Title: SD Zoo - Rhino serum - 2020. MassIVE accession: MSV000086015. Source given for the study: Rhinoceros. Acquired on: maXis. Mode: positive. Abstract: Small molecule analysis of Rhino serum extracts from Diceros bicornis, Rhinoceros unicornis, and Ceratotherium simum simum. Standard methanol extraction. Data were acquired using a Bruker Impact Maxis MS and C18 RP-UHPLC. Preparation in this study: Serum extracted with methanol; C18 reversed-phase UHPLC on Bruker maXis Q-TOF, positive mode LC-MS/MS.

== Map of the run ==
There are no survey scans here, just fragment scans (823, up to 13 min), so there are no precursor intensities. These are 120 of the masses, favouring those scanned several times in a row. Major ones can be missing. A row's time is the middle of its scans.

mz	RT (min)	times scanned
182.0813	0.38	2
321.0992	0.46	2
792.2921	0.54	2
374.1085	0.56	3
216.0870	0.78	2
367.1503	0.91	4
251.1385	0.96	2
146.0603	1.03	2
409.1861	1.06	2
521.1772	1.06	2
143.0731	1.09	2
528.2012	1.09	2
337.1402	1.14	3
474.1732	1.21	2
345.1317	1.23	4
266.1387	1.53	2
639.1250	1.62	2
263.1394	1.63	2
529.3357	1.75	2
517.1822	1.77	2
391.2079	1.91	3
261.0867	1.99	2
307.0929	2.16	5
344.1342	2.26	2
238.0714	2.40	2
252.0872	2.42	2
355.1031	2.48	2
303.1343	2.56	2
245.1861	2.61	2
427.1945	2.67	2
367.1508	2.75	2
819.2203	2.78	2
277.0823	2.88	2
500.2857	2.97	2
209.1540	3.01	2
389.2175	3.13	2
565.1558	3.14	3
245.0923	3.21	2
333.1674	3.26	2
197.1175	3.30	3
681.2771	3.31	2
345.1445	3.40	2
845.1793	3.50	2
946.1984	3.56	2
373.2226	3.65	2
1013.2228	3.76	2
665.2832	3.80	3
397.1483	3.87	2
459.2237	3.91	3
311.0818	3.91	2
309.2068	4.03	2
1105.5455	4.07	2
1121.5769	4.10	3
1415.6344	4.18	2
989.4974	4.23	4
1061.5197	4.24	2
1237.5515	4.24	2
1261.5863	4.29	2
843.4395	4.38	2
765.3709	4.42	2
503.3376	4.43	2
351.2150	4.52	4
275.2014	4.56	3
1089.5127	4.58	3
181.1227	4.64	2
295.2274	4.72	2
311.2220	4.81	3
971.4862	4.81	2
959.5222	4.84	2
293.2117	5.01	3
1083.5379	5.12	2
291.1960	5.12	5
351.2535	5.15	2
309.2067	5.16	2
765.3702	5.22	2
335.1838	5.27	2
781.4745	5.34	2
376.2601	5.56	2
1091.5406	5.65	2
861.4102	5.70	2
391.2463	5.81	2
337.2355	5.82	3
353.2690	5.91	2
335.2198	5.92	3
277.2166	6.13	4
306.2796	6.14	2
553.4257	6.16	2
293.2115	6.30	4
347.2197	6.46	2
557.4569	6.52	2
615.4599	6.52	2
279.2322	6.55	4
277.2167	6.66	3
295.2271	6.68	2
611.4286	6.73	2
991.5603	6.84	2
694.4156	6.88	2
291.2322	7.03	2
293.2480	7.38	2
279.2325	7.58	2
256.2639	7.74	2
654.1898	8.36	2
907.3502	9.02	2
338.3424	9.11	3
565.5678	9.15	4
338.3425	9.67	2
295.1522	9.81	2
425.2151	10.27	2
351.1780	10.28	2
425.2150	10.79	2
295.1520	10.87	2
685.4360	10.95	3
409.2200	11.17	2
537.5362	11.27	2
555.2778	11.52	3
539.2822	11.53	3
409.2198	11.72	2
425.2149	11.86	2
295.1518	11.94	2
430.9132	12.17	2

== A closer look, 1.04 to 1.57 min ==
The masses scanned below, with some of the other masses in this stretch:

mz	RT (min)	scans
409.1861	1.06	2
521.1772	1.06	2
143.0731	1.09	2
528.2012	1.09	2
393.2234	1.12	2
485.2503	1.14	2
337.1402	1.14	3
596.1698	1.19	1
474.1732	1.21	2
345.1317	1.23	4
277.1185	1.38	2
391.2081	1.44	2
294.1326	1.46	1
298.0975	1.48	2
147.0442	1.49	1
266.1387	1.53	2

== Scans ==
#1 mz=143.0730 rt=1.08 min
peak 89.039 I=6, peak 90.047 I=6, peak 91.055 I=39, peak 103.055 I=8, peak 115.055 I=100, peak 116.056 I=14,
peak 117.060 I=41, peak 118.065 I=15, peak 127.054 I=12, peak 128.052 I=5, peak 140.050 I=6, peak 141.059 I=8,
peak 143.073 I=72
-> Small ions: 127.054 C10H7+, 115.055 C9H7+, 103.055 C8H7+, 91.055 C7H7+, 89.039 C7H5+. Commonly read as 91.055 (benzyl or tropylium), though other structures fit. Formula: undetermined. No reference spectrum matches.

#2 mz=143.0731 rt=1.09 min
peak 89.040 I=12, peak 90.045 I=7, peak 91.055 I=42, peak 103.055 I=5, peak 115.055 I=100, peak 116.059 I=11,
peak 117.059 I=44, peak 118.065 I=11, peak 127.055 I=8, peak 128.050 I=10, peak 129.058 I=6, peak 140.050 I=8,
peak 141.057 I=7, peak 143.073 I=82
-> Small ions: 128.050 C9H6N+, 127.055 C10H7+, 115.055 C9H7+, 91.055 C7H7+. Commonly read as 91.055 (benzyl or tropylium), though other structures fit. Formula: undetermined. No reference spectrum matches.

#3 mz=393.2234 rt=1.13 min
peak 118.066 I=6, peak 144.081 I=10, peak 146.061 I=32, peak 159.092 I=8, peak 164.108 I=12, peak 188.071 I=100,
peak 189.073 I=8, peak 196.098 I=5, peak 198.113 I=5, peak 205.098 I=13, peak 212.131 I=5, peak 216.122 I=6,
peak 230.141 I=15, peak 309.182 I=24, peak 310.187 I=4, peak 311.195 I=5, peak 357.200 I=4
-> Small ions: 164.108 C10H14NO+, 159.092 C10H11N2+, 118.066 C8H8N+. Formula: undetermined. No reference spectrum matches.

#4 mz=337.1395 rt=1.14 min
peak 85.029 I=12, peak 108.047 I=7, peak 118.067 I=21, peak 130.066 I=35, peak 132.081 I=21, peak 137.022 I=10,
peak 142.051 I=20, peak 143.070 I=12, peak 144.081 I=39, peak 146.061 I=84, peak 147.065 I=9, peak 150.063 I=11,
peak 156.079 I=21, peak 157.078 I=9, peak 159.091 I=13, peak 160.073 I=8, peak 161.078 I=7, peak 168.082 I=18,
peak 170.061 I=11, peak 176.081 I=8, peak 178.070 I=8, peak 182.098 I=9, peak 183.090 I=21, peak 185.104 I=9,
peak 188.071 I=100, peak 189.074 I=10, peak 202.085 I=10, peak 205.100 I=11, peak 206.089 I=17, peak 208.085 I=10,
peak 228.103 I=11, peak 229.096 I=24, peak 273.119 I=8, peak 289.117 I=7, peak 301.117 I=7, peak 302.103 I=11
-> Likely formula C16H20N2O6 ([M+H]+, ion C16H21N2O6+).
Peak formulas, by exact mass: 302.103: C16H16NO5+; 229.096: C10H15NO5+•; 228.103: C14H14NO2+; 188.071: C11H10NO2+; 183.090: C9H13NO3+•; 182.098: C13H12N+; 170.061: C11H8NO+; 168.082: C12H10N+; 157.078: C10H9N2+; 146.061: C9H8NO+; 144.081: C10H10N+; 143.070: C7H11O3+; 142.051: C6H8NO3+; 132.081: C9H10N+; 130.066: C9H8N+; 118.067: C8H8N+; 85.029: C4H5O2+
Structure candidates for C16H20N2O6 [M+H]+, most likely first: 0.11 NC(Cc1cn(C2OCC(O)C(O)C2O)c2ccccc12)C(=O)O; 0.09 NC(Cc1cn(C2OC(CO)C(O)C2O)c2ccccc12)C(=O)O (in silico); 0.08 O=C(O)C1Cc2c([nH]c3ccccc23)C(C(O)C(O)C(O)CO)N1; 0.07 NC(Cc1c(C2OCC(O)C(O)C2O)[nH]c2ccccc12)C(=O)O; 0.65 something else

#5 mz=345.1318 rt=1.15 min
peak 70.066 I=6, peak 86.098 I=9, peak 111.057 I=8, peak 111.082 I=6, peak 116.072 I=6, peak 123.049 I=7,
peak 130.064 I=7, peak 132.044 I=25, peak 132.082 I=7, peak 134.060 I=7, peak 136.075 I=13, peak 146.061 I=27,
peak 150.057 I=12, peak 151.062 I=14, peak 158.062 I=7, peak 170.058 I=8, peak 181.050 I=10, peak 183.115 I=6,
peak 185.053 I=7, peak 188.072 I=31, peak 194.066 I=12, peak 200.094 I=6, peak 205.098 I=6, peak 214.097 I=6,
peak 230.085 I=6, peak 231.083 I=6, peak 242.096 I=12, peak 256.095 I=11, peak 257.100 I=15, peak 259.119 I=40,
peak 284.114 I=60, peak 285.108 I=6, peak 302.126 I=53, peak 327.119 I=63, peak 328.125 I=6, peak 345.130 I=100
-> Mass differences fit HNCO to 302.126. Small ions: 151.062 C6H7N4O+, 132.082 C9H10N+, 116.072 C5H10NO2+. Formula: undetermined. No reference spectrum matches.

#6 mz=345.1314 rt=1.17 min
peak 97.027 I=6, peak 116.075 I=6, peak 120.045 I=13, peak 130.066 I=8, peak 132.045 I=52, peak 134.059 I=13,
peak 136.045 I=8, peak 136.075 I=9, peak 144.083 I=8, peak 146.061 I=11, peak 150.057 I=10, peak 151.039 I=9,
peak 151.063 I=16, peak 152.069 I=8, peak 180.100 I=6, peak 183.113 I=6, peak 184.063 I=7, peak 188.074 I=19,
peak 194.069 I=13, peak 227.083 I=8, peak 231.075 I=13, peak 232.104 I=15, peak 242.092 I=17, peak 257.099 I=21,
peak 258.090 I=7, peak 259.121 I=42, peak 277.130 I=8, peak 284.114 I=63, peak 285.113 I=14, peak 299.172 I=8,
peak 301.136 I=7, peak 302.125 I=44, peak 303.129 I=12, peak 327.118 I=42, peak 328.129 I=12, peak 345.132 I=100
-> Formula: undetermined. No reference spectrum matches.

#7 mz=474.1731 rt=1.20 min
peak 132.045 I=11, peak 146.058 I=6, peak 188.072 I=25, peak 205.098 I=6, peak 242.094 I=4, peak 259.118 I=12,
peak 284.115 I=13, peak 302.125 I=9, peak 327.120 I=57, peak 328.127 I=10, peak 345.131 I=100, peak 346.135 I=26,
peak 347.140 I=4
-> [M+H]+ of C20H23N7O7, probably Folinic acid, Nc1nc(=O)c2c([nH]1)NCC(CNc1ccc(C(=O)NC(CCC(=O)O)C(=O)O)cc1)N2C=O. Class: Carboxylic acids and derivatives.
Peak formulas, by exact mass: 345.131: C15H17N6O4+; 328.127: C12H18N5O6+; 327.120: C14H19N2O7+; 259.118: C12H19O6+; 242.094: C13H12N3O2+; 205.098: C11H13N2O2+; 188.072: C11H10NO2+; 132.045: C8H6NO+
Structure candidates for C20H23N7O7 [M+H]+, most likely first: 0.73 Folinic acid, Nc1nc(=O)c2c([nH]1)NCC(CNc1ccc(C(=O)NC(CCC(=O)O)C(=O)O)cc1)N2C=O; 0.05 CN1C(=O)c2nc(N)nc(=O)n2CC1CNc1ccc(C(=O)NC(CCC(=O)O)C(=O)O)cc1; 0.03 10-Formyltetrahydrofolate, Nc1nc2c(c(=O)[nH]1)NC(CN(C=O)c1ccc(C(=O)NC(CCC(=O)O)C(=O)O)cc1)CN2; 0.19 something else

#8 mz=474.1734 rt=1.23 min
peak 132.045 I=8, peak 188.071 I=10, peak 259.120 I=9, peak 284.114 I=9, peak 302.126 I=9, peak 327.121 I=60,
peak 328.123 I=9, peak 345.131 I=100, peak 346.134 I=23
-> [M+H]+ of C20H23N7O7, probably Folinic acid, Nc1nc(=O)c2c([nH]1)NCC(CNc1ccc(C(=O)NC(CCC(=O)O)C(=O)O)cc1)N2C=O. Class: Carboxylic acids and derivatives.
Peak formulas, by exact mass: 345.131: C15H17N6O4+; 284.114: C13H18NO6+; 259.120: C13H15N4O2+; 188.071: C11H10NO2+; 132.045: C8H6NO+
Structure candidates for C20H23N7O7 [M+H]+, most likely first: 0.74 Folinic acid, Nc1nc(=O)c2c([nH]1)NCC(CNc1ccc(C(=O)NC(CCC(=O)O)C(=O)O)cc1)N2C=O; 0.05 CN1C(=O)c2nc(N)nc(=O)n2CC1CNc1ccc(C(=O)NC(CCC(=O)O)C(=O)O)cc1; 0.03 10-Formyltetrahydrofolate, Nc1nc2c(c(=O)[nH]1)NC(CN(C=O)c1ccc(C(=O)NC(CCC(=O)O)C(=O)O)cc1)CN2; 0.18 something else

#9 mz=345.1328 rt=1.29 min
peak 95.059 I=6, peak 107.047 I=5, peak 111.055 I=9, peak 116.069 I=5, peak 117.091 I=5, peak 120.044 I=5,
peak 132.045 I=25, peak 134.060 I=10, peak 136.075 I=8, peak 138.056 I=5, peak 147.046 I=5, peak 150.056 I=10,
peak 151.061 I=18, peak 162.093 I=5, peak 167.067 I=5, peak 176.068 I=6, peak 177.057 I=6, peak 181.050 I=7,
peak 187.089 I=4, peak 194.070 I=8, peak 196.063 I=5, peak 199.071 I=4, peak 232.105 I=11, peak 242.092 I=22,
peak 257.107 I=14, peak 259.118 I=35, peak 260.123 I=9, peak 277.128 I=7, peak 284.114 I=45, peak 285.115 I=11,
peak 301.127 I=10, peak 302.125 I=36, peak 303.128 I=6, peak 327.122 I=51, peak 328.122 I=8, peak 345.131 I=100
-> Mass differences fit H2O to 327.122. Small ions: 138.056 C7H8NO2+, 117.091 C6H13O2+. Formula: undetermined. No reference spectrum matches.

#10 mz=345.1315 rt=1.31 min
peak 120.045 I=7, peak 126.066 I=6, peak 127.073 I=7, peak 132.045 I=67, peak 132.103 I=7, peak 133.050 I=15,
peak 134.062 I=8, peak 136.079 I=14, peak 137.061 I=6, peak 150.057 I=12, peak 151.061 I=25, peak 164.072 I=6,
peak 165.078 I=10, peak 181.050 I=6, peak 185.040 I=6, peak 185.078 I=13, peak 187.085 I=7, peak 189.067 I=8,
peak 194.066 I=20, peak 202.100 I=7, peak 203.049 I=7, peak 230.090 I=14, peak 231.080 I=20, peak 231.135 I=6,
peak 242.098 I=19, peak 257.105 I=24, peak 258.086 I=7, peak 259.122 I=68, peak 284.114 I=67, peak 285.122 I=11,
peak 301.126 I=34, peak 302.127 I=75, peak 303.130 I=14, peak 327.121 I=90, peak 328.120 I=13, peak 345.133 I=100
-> Mass differences fit H2O to 327.121, HNCO to 302.127. Small ions: 126.066 C5H8N3O+. Formula: undetermined. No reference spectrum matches.

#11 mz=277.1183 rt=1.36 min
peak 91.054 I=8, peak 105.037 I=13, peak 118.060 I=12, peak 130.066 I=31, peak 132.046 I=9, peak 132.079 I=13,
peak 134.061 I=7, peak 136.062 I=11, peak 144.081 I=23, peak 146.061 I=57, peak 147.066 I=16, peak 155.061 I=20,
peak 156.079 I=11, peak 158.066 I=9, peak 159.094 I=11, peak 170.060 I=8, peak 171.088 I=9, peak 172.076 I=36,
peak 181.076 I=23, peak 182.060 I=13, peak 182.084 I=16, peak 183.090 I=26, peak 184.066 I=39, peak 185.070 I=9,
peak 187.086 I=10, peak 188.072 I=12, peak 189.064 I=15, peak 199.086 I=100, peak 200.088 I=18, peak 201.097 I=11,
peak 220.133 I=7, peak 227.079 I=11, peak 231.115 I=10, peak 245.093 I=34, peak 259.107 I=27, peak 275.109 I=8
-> Likely formula C14H16N2O4 ([M+H]+, ion C14H17N2O4+).
Peak formulas, by exact mass: 245.093: C13H13N2O3+; 188.072: C11H10NO2+; 183.090: C9H13NO3+•; 182.084: C12H10N2+•; 182.060: C12H8NO+; 172.076: C11H10NO+; 170.060: C11H8NO+; 155.061: C10H7N2+; 146.061: C9H8NO+; 144.081: C10H10N+; 136.062: C4H10NO4+; 134.061: C8H8NO+; 132.046: C8H6NO+; 130.066: C9H8N+; 91.054: C7H7+

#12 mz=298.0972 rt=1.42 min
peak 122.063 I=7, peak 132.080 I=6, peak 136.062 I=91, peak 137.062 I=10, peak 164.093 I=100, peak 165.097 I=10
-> Tentative composition C11H16N5O3S+.
Peak formulas, by exact mass: 164.093: C7H10N5+; 136.062: C5H6N5+

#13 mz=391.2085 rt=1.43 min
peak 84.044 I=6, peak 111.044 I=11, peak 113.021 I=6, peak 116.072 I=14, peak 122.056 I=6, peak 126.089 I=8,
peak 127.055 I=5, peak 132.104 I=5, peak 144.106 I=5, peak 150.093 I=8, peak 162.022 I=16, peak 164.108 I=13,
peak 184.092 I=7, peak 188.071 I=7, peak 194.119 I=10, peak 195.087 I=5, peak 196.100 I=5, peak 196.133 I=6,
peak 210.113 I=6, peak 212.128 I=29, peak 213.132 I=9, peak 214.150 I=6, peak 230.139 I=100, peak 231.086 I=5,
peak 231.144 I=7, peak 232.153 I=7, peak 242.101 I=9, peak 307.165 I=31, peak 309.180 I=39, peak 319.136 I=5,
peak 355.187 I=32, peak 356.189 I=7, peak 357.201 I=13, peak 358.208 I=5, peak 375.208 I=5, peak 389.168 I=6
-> Likely formula C17H30N2O8 ([M+H]+, ion C17H31N2O8+).

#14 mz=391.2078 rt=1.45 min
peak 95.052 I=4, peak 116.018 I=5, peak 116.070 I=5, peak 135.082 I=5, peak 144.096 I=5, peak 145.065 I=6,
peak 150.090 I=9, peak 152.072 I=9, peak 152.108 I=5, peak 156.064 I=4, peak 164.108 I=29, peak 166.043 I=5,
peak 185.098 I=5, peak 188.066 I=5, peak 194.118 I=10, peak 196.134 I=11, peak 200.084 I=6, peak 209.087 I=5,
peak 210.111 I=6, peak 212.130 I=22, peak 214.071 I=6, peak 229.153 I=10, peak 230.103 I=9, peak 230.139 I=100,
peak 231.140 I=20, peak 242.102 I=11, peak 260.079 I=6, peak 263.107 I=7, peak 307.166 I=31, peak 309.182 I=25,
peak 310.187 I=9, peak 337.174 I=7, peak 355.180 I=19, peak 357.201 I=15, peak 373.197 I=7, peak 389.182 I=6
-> Tentative composition C17H31N2O8+.
Peak formulas, by exact mass: 309.182: C16H25N2O4+; 307.166: C16H23N2O4+; 242.102: C11H16NO5+; 230.139: C11H20NO4+; 230.103: C10H16NO5+; 212.130: C11H18NO3+; 196.134: C11H18NO2+; 194.118: C11H16NO2+; 185.098: C13H13O+; 164.108: C10H14NO+; 152.108: C9H14NO+; 152.072: C8H10NO2+; 145.065: C10H9O+; 116.070: C5H10NO2+

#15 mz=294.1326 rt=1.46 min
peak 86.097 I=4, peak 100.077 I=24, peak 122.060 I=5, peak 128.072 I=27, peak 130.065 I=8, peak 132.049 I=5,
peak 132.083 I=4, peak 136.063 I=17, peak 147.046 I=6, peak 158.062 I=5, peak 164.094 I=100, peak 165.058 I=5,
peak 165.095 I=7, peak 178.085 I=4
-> Small ions: 164.094 C7H10N5+, 130.065 C9H8N+, 128.072 C6H10NO2+, 100.077 C5H10NO+. Formula: undetermined. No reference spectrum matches.

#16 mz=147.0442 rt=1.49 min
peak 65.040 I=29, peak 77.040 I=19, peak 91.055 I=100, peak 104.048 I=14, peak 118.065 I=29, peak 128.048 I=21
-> Composition C9H7O2+; not identified further.

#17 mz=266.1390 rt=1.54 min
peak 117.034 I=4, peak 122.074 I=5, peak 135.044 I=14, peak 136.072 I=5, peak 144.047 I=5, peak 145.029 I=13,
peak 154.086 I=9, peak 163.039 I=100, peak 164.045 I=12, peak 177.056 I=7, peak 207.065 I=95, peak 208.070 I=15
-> [M]+ of C14H20NO4; best candidate, uncertain: Caffeoylcholine, C[N+](C)(C)CCOC(=O)C=Cc1ccc(O)c(O)c1. Class: Cinnamic acids and derivatives.
Peak formulas, by exact mass: 207.065: C11H11O4+; 177.056: C10H9O3+; 163.039: C9H7O3+; 154.086: C8H12NO2+; 145.029: C9H5O2+; 135.044: C8H7O2+; 117.034: C8H5O+
Structure candidates for C14H20NO4 [M]+, most likely first: 0.68 Caffeoylcholine, C[N+](C)(C)CCOC(=O)C=Cc1ccc(O)c(O)c1; 0.32 something else

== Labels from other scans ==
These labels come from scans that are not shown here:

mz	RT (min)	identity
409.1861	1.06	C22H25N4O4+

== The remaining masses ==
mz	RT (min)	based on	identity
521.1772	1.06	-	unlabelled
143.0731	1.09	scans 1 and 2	unlabelled
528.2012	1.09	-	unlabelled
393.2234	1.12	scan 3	unlabelled
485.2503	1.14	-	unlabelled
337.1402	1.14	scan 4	probably C16H20N2O6 [M+H]+
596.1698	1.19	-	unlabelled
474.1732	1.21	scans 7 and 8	likely Folinic acid, C20H23N7O7 [M+H]+
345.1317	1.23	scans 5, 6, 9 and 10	unlabelled
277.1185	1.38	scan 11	probably C14H16N2O4 [M+H]+
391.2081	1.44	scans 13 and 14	probably C17H30N2O8 [M+H]+
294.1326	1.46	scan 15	unlabelled
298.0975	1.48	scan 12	tentatively C11H16N5O3S+
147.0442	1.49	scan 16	probably C9H7O2+
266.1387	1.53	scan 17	tentatively Caffeoylcholine, C14H20NO4 [M]+